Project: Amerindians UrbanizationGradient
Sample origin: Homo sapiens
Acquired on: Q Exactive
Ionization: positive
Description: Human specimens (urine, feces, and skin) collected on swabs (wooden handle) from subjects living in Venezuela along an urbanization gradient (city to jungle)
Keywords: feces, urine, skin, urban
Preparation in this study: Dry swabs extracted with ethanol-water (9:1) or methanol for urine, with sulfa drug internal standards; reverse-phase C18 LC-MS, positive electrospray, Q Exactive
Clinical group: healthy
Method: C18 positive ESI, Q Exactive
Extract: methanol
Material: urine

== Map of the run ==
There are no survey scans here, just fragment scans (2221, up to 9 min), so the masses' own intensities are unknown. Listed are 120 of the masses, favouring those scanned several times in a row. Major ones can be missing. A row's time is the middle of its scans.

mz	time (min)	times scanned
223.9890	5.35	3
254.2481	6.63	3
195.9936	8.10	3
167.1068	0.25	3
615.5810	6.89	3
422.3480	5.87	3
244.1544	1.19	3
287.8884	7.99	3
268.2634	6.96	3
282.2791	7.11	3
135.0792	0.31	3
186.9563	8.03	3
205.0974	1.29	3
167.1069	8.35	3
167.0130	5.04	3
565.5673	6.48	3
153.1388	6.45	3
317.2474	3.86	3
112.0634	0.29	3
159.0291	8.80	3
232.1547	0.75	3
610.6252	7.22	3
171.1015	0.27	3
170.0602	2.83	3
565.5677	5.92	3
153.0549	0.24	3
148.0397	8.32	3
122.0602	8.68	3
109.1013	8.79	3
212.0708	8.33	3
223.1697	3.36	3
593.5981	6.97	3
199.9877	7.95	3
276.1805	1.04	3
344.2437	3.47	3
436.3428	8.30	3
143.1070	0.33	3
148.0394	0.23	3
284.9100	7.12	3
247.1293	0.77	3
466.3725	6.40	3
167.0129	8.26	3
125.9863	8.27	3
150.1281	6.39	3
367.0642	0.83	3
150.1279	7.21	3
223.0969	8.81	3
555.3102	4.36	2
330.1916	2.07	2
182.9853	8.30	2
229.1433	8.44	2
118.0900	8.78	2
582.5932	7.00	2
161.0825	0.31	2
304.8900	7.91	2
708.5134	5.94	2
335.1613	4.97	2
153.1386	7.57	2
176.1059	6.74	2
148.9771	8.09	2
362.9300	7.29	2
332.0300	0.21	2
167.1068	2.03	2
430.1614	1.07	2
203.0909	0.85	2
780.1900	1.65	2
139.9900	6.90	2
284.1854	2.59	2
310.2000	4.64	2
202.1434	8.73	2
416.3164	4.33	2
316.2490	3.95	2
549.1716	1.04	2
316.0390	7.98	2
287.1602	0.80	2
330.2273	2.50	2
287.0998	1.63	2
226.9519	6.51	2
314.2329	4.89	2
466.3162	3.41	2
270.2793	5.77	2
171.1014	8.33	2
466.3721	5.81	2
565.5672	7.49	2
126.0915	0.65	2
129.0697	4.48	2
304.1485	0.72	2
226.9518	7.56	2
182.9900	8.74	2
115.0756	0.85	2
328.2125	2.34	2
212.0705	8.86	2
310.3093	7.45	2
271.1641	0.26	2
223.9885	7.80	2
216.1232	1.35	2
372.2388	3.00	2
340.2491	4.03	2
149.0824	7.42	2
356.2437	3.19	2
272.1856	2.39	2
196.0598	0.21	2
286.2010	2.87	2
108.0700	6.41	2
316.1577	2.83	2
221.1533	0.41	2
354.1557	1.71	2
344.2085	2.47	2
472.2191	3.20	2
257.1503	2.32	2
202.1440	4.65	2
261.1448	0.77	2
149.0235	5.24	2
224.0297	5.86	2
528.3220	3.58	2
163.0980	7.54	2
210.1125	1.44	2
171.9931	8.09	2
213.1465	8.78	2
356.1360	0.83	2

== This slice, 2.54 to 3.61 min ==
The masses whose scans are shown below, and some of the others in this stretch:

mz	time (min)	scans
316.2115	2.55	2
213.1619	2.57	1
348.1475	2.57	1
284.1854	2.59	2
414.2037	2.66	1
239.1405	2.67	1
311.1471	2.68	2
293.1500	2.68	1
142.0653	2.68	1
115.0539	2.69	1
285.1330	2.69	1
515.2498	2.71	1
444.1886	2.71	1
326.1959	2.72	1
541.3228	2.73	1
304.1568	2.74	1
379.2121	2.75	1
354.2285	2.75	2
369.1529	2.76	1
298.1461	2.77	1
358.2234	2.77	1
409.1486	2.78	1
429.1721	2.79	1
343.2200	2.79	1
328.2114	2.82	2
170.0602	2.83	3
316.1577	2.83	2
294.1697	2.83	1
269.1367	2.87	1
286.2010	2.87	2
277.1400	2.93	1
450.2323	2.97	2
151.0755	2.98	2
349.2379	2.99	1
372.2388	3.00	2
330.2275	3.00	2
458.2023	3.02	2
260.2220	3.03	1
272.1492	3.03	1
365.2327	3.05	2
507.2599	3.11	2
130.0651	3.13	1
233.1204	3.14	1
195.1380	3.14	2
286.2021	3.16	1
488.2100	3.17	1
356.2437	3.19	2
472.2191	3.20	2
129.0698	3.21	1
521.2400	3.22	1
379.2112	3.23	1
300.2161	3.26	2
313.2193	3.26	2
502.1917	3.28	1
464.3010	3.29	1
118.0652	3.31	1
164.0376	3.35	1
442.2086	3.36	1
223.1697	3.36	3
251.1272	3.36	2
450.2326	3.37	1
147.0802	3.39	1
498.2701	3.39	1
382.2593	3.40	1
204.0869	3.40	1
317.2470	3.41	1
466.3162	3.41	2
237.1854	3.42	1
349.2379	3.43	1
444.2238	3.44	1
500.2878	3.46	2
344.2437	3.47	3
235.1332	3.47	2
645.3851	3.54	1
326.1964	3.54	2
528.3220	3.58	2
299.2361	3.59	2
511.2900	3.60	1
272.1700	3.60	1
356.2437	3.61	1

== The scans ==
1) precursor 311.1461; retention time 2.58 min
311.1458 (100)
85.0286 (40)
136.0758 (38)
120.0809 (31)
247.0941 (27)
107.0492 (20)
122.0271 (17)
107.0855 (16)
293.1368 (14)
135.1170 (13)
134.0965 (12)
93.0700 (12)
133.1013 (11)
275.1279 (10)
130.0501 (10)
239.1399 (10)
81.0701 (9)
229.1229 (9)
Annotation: Losses from the precursor: H2O to 293.1368. Low-mass fragments fit 136.0758 C8H10NO+, 135.1170 C10H15+, 134.0965 C9H12N+, 133.1013 C10H13+, 130.0501 C5H8NO3+, 120.0809 C8H10N+, 107.0855 C8H11+, 107.0492 C7H7O+, 93.0700 C7H9+, 85.0286 C4H5O2+, 81.0701 C6H9+. Often a marker: 136.0758 (tyrosine immonium), 120.0809 (phenylalanine immonium); isomers are possible.

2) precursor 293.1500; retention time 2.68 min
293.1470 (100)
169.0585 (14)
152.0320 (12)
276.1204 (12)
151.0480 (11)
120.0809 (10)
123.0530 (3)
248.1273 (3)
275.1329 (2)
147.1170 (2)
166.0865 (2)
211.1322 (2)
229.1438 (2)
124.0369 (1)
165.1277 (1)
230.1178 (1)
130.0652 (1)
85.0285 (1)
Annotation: Low-mass fragments fit 165.1277 C11H17O+, 147.1170 C11H15+, 130.0652 C9H8N+, 120.0809 C8H10N+, 85.0285 C4H5O2+. Often a marker: 120.0809 (phenylalanine immonium); isomers are possible.

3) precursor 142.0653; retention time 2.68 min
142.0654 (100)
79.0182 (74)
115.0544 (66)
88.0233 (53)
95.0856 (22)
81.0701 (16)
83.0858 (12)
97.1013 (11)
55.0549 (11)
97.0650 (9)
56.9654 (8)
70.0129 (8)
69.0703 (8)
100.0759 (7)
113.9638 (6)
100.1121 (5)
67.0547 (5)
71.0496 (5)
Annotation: Composition C10H8N+; not identified further. May be an in-source fragment. Much of the strong signal is not assigned to this ion.

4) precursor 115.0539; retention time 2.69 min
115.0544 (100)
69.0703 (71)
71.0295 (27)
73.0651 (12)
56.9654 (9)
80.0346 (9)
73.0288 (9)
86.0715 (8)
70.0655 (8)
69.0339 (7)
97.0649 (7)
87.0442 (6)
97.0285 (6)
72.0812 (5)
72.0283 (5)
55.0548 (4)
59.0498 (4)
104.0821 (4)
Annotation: Unknown.

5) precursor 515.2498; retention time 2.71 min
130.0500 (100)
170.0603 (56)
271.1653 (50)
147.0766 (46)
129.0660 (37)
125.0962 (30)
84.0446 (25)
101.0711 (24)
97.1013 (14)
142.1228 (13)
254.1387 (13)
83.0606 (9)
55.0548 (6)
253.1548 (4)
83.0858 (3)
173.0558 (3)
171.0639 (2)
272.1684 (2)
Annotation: Tentative composition C26H35N4O7+. Confidence 0.81. Likely class: Carboxylic acids and derivatives.
Annotated peaks:
  m/z 271.1653 C13H23N2O4+
  m/z 254.1387 C13H20NO4+
  m/z 170.0603 C11H8NO+
  m/z 147.0766 C5H11N2O3+
  m/z 142.1228 C8H16NO+
  m/z 130.0500 C5H8NO3+
  m/z 129.0660 C5H9N2O2+
  m/z 125.0962 C8H13O+
  m/z 101.0711 C4H9N2O+
  m/z 97.1013 C7H13+
  m/z 84.0446 C4H6NO+
  m/z 83.0606 C4H7N2+
  m/z 55.0548 C4H7+

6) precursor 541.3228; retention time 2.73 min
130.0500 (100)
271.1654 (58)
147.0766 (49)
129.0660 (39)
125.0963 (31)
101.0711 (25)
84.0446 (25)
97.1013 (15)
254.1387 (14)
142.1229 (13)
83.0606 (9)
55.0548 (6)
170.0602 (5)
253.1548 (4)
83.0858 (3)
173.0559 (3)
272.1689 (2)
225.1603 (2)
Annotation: Tentative composition C26H45N4O8+. Confidence 0.85.
Annotated peaks:
  m/z 271.1654 C13H23N2O4+
  m/z 254.1387 C13H20NO4+
  m/z 253.1548 C13H21N2O3+
  m/z 170.0602 C11H8NO+
  m/z 147.0766 C5H11N2O3+
  m/z 142.1229 C8H16NO+
  m/z 130.0500 C5H8NO3+
  m/z 129.0660 C5H9N2O2+
  m/z 125.0963 C8H13O+
  m/z 101.0711 C4H9N2O+
  m/z 97.1013 C7H13+
  m/z 84.0446 C4H6NO+
  m/z 83.0606 C4H7N2+
  m/z 55.0548 C4H7+

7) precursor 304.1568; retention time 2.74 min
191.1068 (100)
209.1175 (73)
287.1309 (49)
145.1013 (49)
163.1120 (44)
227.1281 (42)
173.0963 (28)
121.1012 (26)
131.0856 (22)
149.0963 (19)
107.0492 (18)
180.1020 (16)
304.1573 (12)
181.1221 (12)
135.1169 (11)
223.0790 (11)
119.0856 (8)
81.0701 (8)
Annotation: Ion C14H26NO4S+, likely [M+NH4]+ of C14H22O4S; structure open. A better scan would help confirm this. Confidence 0.73.
Annotated peaks:
  m/z 304.1573 precursor
  m/z 287.1309 C14H23O4S+ loss of NH3
  m/z 227.1281 C12H19O4+ loss of C2H7NS
  m/z 223.0790 C12H15O2S+
  m/z 209.1175 C12H17O3+
  m/z 191.1068 C12H15O2+
  m/z 181.1221 C11H17O2+
  m/z 180.1020 C10H14NO2+
  m/z 173.0963 C12H13O+
  m/z 163.1120 C11H15O+
  m/z 149.0963 C10H13O+
  m/z 145.1013 C11H13+
  m/z 135.1169 C10H15+
  m/z 131.0856 C10H11+
  m/z 121.1012 C9H13+
  m/z 119.0856 C9H11+
  m/z 107.0492 C7H7O+
  m/z 81.0701 C6H9+

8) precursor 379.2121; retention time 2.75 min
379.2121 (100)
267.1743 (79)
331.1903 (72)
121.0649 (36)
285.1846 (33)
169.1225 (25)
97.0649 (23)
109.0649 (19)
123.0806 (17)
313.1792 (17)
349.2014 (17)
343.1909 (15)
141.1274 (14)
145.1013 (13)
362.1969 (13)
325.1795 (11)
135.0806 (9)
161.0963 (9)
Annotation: [M+H]+ of C21H30O6. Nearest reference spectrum 18-hydroxycortisol, C12=CC(=O)CCC1(C)C1C(O)CC3(CO)C(CCC3(O)C(=O)CO)C1CC2; the fit is partial, so an isomer is as likely.
Annotated peaks:
  m/z 379.2121 precursor
  m/z 343.1909 C21H27O4+ loss of 2 H2O
  m/z 325.1795 C21H25O3+ loss of 3 H2O
  m/z 313.1792 C20H25O3+
  m/z 285.1846 C19H25O2+ loss of C2H6O4
  m/z 267.1743 C19H23O+
  m/z 161.0963 C11H13O+
  m/z 145.1013 C11H13+
  m/z 123.0806 C8H11O+
  m/z 121.0649 C8H9O+
  m/z 109.0649 C7H9O+
  m/z 97.0649 C6H9O+

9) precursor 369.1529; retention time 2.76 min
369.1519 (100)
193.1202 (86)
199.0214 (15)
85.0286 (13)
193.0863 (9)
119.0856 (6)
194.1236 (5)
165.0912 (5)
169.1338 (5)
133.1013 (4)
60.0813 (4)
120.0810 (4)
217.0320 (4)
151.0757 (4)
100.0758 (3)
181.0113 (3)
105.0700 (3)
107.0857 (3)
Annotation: Ion C16H26NaO8+, likely [M+Na]+ of C16H26O8; structure open. A better scan would help confirm this. Confidence 0.88.
Annotated peaks:
  m/z 369.1519 precursor
  m/z 217.0320 C6H10NaO7+
  m/z 199.0214 C6H8NaO6+
  m/z 193.1202 C10H18NaO2+
  m/z 193.0863 C11H13O3+
  m/z 165.0912 C10H13O2+
  m/z 151.0757 C9H11O2+
  m/z 133.1013 C10H13+
  m/z 119.0856 C9H11+
  m/z 85.0286 C4H5O2+

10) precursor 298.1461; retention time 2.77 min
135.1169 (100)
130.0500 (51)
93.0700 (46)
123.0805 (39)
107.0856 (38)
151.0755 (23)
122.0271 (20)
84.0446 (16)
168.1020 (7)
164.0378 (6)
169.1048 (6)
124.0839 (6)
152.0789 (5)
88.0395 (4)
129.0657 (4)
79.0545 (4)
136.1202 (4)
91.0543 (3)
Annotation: Tentative formulas, best first: C15H24NO3S+, score 0.24. Low-mass fragments fit 135.1169 C10H15+, 130.0500 C5H8NO3+, 123.0805 C8H11O+, 107.0856 C8H11+, 93.0700 C7H9+, 84.0446 C4H6NO+. Often a marker: 84.0446 (glutamate or glutamine fragment); isomers are possible.

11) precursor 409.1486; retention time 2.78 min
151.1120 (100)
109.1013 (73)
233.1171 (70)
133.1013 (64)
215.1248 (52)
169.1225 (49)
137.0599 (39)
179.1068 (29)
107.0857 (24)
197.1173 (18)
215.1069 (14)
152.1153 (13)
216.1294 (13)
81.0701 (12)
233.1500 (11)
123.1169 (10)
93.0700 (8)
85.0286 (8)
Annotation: Tentative composition C20H25O9+. A better scan would help confirm this. Confidence 0.54.
Annotated peaks:
  m/z 233.1171 C14H17O3+
  m/z 215.1069 C14H15O2+
  m/z 197.1173 C11H17O3+
  m/z 179.1068 C11H15O2+
  m/z 169.1225 C10H17O2+
  m/z 151.1120 C10H15O+
  m/z 137.0599 C8H9O2+
  m/z 133.1013 C10H13+
  m/z 123.1169 C9H15+
  m/z 109.1013 C8H13+
  m/z 107.0857 C8H11+
  m/z 93.0700 C7H9+
  m/z 85.0286 C4H5O2+
  m/z 81.0701 C6H9+

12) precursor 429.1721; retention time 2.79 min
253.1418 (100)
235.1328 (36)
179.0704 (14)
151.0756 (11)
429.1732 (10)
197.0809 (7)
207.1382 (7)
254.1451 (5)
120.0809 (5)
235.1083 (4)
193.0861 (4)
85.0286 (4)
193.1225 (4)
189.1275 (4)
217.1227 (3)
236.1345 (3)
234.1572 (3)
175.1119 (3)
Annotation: Tentative composition C18H30NaO10+. A better scan would help confirm this. Confidence 0.60.
Annotated peaks:
  m/z 429.1732 precursor
  m/z 253.1418 C12H22NaO4+
  m/z 235.1328 C14H19O3+
  m/z 207.1382 C13H19O2+
  m/z 197.0809 C10H13O4+
  m/z 179.0704 C10H11O3+
  m/z 151.0756 C9H11O2+

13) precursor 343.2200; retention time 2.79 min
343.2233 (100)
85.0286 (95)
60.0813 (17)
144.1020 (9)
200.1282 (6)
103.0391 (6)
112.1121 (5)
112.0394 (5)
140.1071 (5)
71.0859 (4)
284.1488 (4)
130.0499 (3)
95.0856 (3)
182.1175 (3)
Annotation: Ion C17H31N2O5+, likely [M+H]+ of C17H30N2O5; structure open. Confidence 0.74.
Annotated peaks:
  m/z 343.2233 precursor
  m/z 200.1282 C10H18NO3+
  m/z 144.1020 C7H14NO2+
  m/z 140.1071 C8H14NO+
  m/z 112.1121 C7H14N+
  m/z 112.0394 C5H6NO2+
  m/z 103.0391 C4H7O3+
  m/z 85.0286 C4H5O2+
  m/z 60.0813 C3H10N+

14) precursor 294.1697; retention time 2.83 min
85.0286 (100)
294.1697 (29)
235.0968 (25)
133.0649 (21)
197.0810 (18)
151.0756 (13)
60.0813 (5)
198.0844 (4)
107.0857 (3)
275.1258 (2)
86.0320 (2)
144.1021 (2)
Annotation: Tentative composition C16H24NO4+. Confidence 0.63.
Annotated peaks:
  m/z 294.1697 precursor
  m/z 235.0968 C13H15O4+ loss of C3H9N
  m/z 197.0810 C10H13O4+ loss of C6H11N
  m/z 151.0756 C9H11O2+
  m/z 133.0649 C9H9O+
  m/z 85.0286 C4H5O2+
  m/z 60.0813 C3H10N+

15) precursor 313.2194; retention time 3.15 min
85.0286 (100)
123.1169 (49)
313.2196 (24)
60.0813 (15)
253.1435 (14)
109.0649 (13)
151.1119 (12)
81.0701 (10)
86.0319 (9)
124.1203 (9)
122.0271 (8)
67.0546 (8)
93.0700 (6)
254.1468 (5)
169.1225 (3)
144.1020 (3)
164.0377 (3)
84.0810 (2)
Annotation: Low-mass fragments fit 151.1119 C10H15O+, 123.1169 C9H15+, 109.0649 C7H9O+, 93.0700 C7H9+, 85.0286 C4H5O2+, 81.0701 C6H9+, 67.0546 C5H7+, 60.0813 C3H10N+. Often a marker: 85.0286 (the acylcarnitine marker); isomers are possible.

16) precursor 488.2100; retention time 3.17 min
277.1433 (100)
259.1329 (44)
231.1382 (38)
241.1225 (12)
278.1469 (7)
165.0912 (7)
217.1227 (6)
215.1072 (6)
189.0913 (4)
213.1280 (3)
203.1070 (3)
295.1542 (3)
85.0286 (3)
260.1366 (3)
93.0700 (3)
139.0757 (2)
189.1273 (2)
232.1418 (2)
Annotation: Ion C22H34NO11+, likely [M+NH4]+ of C22H30O11; structure open. Confidence 0.98.
Annotated peaks:
  m/z 277.1433 C16H21O4+
  m/z 259.1329 C16H19O3+
  m/z 241.1225 C16H17O2+
  m/z 231.1382 C15H19O2+
  m/z 217.1227 C14H17O2+
  m/z 215.1072 C14H15O2+
  m/z 165.0912 C10H13O2+

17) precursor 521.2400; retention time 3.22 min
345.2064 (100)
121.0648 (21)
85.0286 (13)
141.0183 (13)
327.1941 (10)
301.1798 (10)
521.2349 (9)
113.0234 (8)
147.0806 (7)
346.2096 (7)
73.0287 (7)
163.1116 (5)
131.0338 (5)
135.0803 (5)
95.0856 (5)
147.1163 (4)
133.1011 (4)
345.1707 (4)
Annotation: Ion C27H37O10+, likely [M+H]+ of C27H36O10; structure open. Confidence 0.98.
Structure candidates for C27H36O10 [M+H]+, most likely first:
  0.09 CC12CCC(=O)C=C1CCC1C2C(=O)CC2(C)C(C(=O)COC3OC(C(=O)O)C(O)C(O)C3O)CCC12 (in silico)
  0.03 CC12CCC(=O)C=C1C(=O)CC1C2CCC2(C)C(C(=O)COC3OC(C(=O)O)C(O)C(O)C3O)CCC12
  0.03 CC12CCC(=O)C=C1CCC1C2C(=O)CC2(C)C(C(=O)COC(=O)C(O)C(O)C(O)C(O)C=O)CCC12 (in silico)
  0.85 something else
Annotated peaks:
  m/z 521.2349 precursor
  m/z 345.2064 C21H29O4+
  m/z 345.1707 C20H25O5+
  m/z 301.1798 C19H25O3+
  m/z 163.1116 C11H15O+
  m/z 147.1163 C11H15+
  m/z 147.0806 C10H11O+
  m/z 141.0183 C6H5O4+
  m/z 135.0803 C9H11O+
  m/z 133.1011 C10H13+
  m/z 131.0338 C5H7O4+
  m/z 121.0648 C8H9O+
  m/z 113.0234 C5H5O3+
  m/z 95.0856 C7H11+
  m/z 85.0286 C4H5O2+
  m/z 73.0287 C3H5O2+

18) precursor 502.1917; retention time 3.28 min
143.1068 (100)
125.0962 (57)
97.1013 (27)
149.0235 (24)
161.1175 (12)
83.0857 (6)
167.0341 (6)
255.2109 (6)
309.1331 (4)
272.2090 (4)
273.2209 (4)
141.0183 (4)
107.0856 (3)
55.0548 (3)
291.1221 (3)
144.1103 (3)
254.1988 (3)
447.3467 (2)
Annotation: Ion C22H32NO12+, likely [M+NH4]+ of C22H28O12; structure open. Confidence 1.00.
Annotated peaks:
  m/z 309.1331 C16H21O6+
  m/z 255.2109 C19H27+
  m/z 167.0341 C8H7O4+
  m/z 161.1175 C8H17O3+
  m/z 149.0235 C8H5O3+
  m/z 143.1068 C8H15O2+
  m/z 125.0962 C8H13O+
  m/z 97.1013 C7H13+
  m/z 83.0857 C6H11+

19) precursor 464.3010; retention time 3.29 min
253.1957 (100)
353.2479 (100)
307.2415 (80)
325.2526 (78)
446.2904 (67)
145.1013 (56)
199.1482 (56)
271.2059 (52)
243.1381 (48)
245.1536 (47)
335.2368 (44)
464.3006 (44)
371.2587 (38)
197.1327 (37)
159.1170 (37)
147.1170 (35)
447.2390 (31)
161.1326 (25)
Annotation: Level 3: related to the [M+H]+ ion of a known compound, CC(CCC(=O)OCCN)C1CCC2C3C(O)CC4CC(O)CCC4(C)C3CC(=O)C12C, with +O -H2 (+13.9793 Da). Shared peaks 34, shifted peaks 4. Ion C26H42NO6+, neutral C26H41NO6. Probably CH2 oxidized to a carbonyl; the site is not known. Treat the relationship as a lead only.
Annotated peaks:
  m/z 464.3006 precursor
  m/z 446.2904 C26H40NO5+ loss of H2O
  m/z 371.2587 C24H35O3+ loss of C2H7NO3
  m/z 353.2479 C24H33O2+
  m/z 335.2368 C24H31O+
  m/z 325.2526 C23H33O+
  m/z 307.2415 C23H31+
  m/z 245.1536 C16H21O2+
  m/z 243.1381 C16H19O2+
  m/z 199.1482 C15H19+
  m/z 197.1327 C15H17+
  m/z 161.1326 C12H17+
  m/z 159.1170 C12H15+
  m/z 147.1170 C11H15+

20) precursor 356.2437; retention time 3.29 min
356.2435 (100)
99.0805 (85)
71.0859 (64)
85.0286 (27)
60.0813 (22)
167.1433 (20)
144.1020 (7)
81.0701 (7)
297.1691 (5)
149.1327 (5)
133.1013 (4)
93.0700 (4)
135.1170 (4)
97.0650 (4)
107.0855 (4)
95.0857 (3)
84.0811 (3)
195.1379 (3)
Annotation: Tentatively the lipid CAR 12:2;O (C19H33NO5, [M+H]+). Confidence 0.83.
Annotated peaks:
  m/z 356.2435 precursor
  m/z 297.1691 C16H25O5+ loss of C3H9N
  m/z 167.1433 C11H19O+
  m/z 149.1327 C11H17+
  m/z 144.1020 C7H14NO2+
  m/z 135.1170 C10H15+
  m/z 133.1013 C10H13+
  m/z 107.0855 C8H11+
  m/z 99.0805 C6H11O+
  m/z 97.0650 C6H9O+
  m/z 93.0700 C7H9+
  m/z 85.0286 C4H5O2+
  m/z 81.0701 C6H9+
  m/z 71.0859 C5H11+
  m/z 60.0813 C3H10N+

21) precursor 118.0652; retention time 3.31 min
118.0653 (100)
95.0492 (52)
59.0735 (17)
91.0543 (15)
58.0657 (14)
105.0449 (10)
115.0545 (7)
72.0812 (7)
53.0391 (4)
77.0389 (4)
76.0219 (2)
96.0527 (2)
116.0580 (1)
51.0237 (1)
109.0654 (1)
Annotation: Composition C8H8N+; not identified further.

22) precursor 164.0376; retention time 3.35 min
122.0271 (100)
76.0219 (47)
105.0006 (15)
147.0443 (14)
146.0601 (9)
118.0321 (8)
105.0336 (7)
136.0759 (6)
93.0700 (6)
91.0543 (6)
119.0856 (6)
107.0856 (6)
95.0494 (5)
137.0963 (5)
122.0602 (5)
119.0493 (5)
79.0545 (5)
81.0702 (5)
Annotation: [M+H]+ of C5H9NO3S; best candidate, uncertain: N-acetyl-l-cysteine, CC(=O)NC(CS)C(=O)O. Confidence 0.55. Likely class: Carboxylic acids and derivatives. A better scan would help confirm this.
Structure candidates for C5H9NO3S [M+H]+, most likely first:
  0.55 N-acetyl-l-cysteine, CC(=O)NC(CS)C(=O)O
  0.45 something else
Annotated peaks:
  m/z 122.0271 C3H8NO2S+ loss of C2H2O
  m/z 118.0321 C4H8NOS+ loss of CH2O2
  m/z 105.0006 C3H5O2S+ loss of C2H5NO
  m/z 76.0219 C2H6NS+ loss of C3H4O3

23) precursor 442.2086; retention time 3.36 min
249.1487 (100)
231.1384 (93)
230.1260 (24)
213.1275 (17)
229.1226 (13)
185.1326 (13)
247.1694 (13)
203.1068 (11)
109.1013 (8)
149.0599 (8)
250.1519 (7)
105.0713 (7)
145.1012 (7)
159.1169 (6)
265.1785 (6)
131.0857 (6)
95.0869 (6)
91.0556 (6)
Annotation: Ion C21H32NO9+, likely [M+NH4]+ of C21H28O9; structure open. Confidence 0.96.
Annotated peaks:
  m/z 249.1487 C15H21O3+
  m/z 247.1694 C16H23O2+
  m/z 231.1384 C15H19O2+
  m/z 229.1226 C15H17O2+
  m/z 213.1275 C15H17O+
  m/z 203.1068 C13H15O2+
  m/z 185.1326 C14H17+
  m/z 159.1169 C12H15+
  m/z 149.0599 C9H9O2+
  m/z 145.1012 C11H13+
  m/z 131.0857 C10H11+
  m/z 109.1013 C8H13+

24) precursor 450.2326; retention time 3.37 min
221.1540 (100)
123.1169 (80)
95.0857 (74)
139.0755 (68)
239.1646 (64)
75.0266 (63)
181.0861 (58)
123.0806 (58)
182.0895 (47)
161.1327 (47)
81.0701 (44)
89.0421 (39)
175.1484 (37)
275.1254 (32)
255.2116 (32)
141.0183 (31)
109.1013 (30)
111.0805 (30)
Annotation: Ion C20H36NO10+, likely [M+NH4]+ of C20H32O10; structure open. A better scan would help confirm this. Confidence 0.71.
Annotated peaks:
  m/z 255.2116 C19H27+
  m/z 239.1646 C14H23O3+
  m/z 221.1540 C14H21O2+
  m/z 181.0861 C10H13O3+
  m/z 175.1484 C13H19+
  m/z 161.1327 C12H17+
  m/z 141.0183 C6H5O4+
  m/z 139.0755 C8H11O2+
  m/z 123.1169 C9H15+
  m/z 123.0806 C8H11O+
  m/z 111.0805 C7H11O+
  m/z 109.1013 C8H13+
  m/z 95.0857 C7H11+
  m/z 81.0701 C6H9+

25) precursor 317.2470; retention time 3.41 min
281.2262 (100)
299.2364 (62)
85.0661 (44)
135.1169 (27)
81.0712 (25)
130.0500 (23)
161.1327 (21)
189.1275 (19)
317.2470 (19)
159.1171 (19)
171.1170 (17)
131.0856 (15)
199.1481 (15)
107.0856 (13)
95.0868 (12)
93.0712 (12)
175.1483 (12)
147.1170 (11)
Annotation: [M+H]+ of C21H32O2; best candidate, uncertain: pregnenolone, CC(=O)C1CCC2C3CC=C4CC(O)CCC4(C)C3CCC12C. Confidence 0.52.
Structure candidates for C21H32O2 [M+H]+, most likely first:
  0.52 pregnenolone, CC(=O)C1CCC2C3CC=C4CC(O)CCC4(C)C3CCC12C
  0.05 CC(=O)C1CCC2C3CC=C4CCCC(O)C4(C)C3CCC12C
  0.43 something else
Annotated peaks:
  m/z 317.2470 precursor
  m/z 299.2364 C21H31O+ loss of H2O
  m/z 281.2262 C21H29+ loss of 2 H2O
  m/z 199.1481 C15H19+
  m/z 189.1275 C13H17O+
  m/z 175.1483 C13H19+
  m/z 171.1170 C13H15+
  m/z 161.1327 C12H17+
  m/z 159.1171 C12H15+
  m/z 147.1170 C11H15+
  m/z 135.1169 C10H15+
  m/z 131.0856 C10H11+
  m/z 107.0856 C8H11+

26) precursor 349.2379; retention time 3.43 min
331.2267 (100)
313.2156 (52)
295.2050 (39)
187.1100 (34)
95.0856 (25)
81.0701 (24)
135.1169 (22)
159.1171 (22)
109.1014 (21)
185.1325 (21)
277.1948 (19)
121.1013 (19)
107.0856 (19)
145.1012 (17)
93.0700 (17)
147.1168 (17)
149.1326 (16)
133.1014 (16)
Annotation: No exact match. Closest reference: Alfaxalone, CC(=O)C1CCC2C3CCC4CC(O)CCC4(C)C3C(=O)CC12C ([M+H]+ 333.2424), shifted by +15.9949 (+O). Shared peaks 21, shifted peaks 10. Likely C21H32O4, observed as [M+H]+. The link is tentative.
Annotated peaks:
  m/z 331.2267 C21H31O3+ loss of H2O
  m/z 313.2156 C21H29O2+ loss of 2 H2O
  m/z 295.2050 C21H27O+ loss of 3 H2O
  m/z 185.1325 C14H17+
  m/z 159.1171 C12H15+
  m/z 149.1326 C11H17+
  m/z 147.1168 C11H15+
  m/z 145.1012 C11H13+
  m/z 135.1169 C10H15+
  m/z 133.1014 C10H13+
  m/z 121.1013 C9H13+
  m/z 109.1014 C8H13+
  m/z 107.0856 C8H11+
  m/z 95.0856 C7H11+
  m/z 93.0700 C7H9+
  m/z 81.0701 C6H9+

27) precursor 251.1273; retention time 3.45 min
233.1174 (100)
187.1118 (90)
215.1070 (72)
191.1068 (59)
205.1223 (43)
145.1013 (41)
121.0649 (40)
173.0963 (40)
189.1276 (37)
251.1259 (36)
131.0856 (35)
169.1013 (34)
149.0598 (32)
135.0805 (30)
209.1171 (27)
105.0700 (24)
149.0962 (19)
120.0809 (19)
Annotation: Losses from the precursor: H2O to 233.1174, 2 H2O to 215.1070, C2H4O2 to 191.1068, CH2O2 + H2O to 187.1118. Low-mass fragments fit 149.0962 C10H13O+, 145.1013 C11H13+, 135.0805 C9H11O+, 131.0856 C10H11+, 121.0649 C8H9O+, 120.0809 C8H10N+, 105.0700 C8H9+. Often a marker: 120.0809 (phenylalanine immonium); isomers are possible.

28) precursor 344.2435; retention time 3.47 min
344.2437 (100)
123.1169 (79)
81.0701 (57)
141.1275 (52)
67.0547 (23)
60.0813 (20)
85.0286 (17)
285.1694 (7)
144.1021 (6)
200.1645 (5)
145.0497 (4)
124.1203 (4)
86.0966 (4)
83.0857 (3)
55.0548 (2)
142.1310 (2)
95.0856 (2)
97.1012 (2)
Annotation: Ion C18H34NO5+, likely [M+H]+ of C18H33NO5; structure open. Confidence 0.86.
Annotated peaks:
  m/z 344.2437 precursor
  m/z 285.1694 C15H25O5+ loss of C3H9N
  m/z 200.1645 C11H22NO2+
  m/z 145.0497 C6H9O4+
  m/z 144.1021 C7H14NO2+
  m/z 141.1275 C9H17O+
  m/z 123.1169 C9H15+
  m/z 86.0966 C5H12N+
  m/z 85.0286 C4H5O2+
  m/z 81.0701 C6H9+
  m/z 67.0547 C5H7+
  m/z 60.0813 C3H10N+

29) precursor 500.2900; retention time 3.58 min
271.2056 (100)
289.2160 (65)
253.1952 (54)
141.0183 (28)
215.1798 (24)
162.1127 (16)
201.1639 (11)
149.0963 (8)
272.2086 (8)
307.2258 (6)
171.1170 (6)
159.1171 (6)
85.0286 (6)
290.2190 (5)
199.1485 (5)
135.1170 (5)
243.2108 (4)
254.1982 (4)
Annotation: Low-mass fragments fit 171.1170 C13H15+, 162.1127 C7H16NO3+, 159.1171 C12H15+, 149.0963 C10H13O+, 85.0286 C4H5O2+.

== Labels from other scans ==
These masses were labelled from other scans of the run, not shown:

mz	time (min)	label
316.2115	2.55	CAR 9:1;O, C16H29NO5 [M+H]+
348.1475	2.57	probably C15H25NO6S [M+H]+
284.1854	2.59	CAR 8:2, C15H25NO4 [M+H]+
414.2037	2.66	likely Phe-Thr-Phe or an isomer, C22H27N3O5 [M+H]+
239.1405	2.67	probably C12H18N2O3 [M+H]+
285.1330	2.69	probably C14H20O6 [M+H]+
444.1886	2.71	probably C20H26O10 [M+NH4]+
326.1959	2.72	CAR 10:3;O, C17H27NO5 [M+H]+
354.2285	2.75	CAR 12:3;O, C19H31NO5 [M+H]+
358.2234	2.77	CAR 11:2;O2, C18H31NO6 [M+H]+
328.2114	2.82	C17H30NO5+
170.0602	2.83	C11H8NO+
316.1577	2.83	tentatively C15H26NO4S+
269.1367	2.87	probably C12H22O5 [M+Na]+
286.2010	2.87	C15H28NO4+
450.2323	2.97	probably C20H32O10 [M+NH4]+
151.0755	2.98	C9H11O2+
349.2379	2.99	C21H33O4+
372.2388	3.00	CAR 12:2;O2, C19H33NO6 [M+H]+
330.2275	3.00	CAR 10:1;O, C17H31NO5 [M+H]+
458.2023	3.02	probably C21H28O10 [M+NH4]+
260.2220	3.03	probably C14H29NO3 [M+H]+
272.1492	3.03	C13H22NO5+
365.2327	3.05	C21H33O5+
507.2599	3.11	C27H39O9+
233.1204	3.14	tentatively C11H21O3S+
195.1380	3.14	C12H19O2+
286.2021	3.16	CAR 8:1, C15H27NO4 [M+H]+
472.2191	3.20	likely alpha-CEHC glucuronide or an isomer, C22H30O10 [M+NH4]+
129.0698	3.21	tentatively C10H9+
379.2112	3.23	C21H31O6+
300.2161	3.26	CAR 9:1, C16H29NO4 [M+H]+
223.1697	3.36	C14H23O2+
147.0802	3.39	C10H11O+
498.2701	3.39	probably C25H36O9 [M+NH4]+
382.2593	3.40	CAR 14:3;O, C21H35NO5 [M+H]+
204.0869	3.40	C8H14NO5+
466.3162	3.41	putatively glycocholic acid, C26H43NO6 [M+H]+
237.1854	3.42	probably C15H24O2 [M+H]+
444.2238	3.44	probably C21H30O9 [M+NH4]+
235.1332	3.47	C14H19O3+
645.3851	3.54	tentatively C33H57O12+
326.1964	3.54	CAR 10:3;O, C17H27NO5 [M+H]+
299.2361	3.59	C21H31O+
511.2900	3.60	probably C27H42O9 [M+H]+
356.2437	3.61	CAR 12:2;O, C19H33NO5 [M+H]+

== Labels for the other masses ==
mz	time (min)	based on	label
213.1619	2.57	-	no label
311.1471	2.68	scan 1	no label
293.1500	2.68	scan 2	no label
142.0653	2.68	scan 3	probably C10H8N+ (the spectrum may be mixed)
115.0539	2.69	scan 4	no label
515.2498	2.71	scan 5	tentatively C26H35N4O7+
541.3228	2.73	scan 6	tentatively C26H45N4O8+
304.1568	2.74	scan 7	probably C14H22O4S [M+NH4]+
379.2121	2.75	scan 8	tentatively 18-hydroxycortisol or an isomer, C21H30O6 [M+H]+
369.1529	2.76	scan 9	probably C16H26O8 [M+Na]+
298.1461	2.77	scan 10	no label
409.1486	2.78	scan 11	tentatively C20H25O9+
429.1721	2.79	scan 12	tentatively C18H30NaO10+
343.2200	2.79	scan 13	probably C17H30N2O5 [M+H]+
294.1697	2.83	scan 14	tentatively C16H24NO4+
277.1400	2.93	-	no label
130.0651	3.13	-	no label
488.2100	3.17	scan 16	probably C22H30O11 [M+NH4]+
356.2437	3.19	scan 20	tentatively CAR 12:2;O, C19H33NO5 [M+H]+
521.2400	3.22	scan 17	probably C27H36O10 [M+H]+
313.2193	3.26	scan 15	no label
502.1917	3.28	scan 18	probably C22H28O12 [M+NH4]+
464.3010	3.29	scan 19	probably C26H41NO6 [M+H]+
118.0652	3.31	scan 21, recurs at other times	probably C8H8N+ (perhaps background, or a peak's tail)
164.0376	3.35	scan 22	tentatively N-acetyl-l-cysteine, C5H9NO3S [M+H]+
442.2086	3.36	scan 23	probably C21H28O9 [M+NH4]+
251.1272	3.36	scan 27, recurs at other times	no label (perhaps background, or a peak's tail)
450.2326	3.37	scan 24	probably C20H32O10 [M+NH4]+
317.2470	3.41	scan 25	tentatively pregnenolone, C21H32O2 [M+H]+
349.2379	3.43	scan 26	probably C21H32O4 [M+H]+
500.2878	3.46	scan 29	no label
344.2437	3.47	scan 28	probably C18H33NO5 [M+H]+
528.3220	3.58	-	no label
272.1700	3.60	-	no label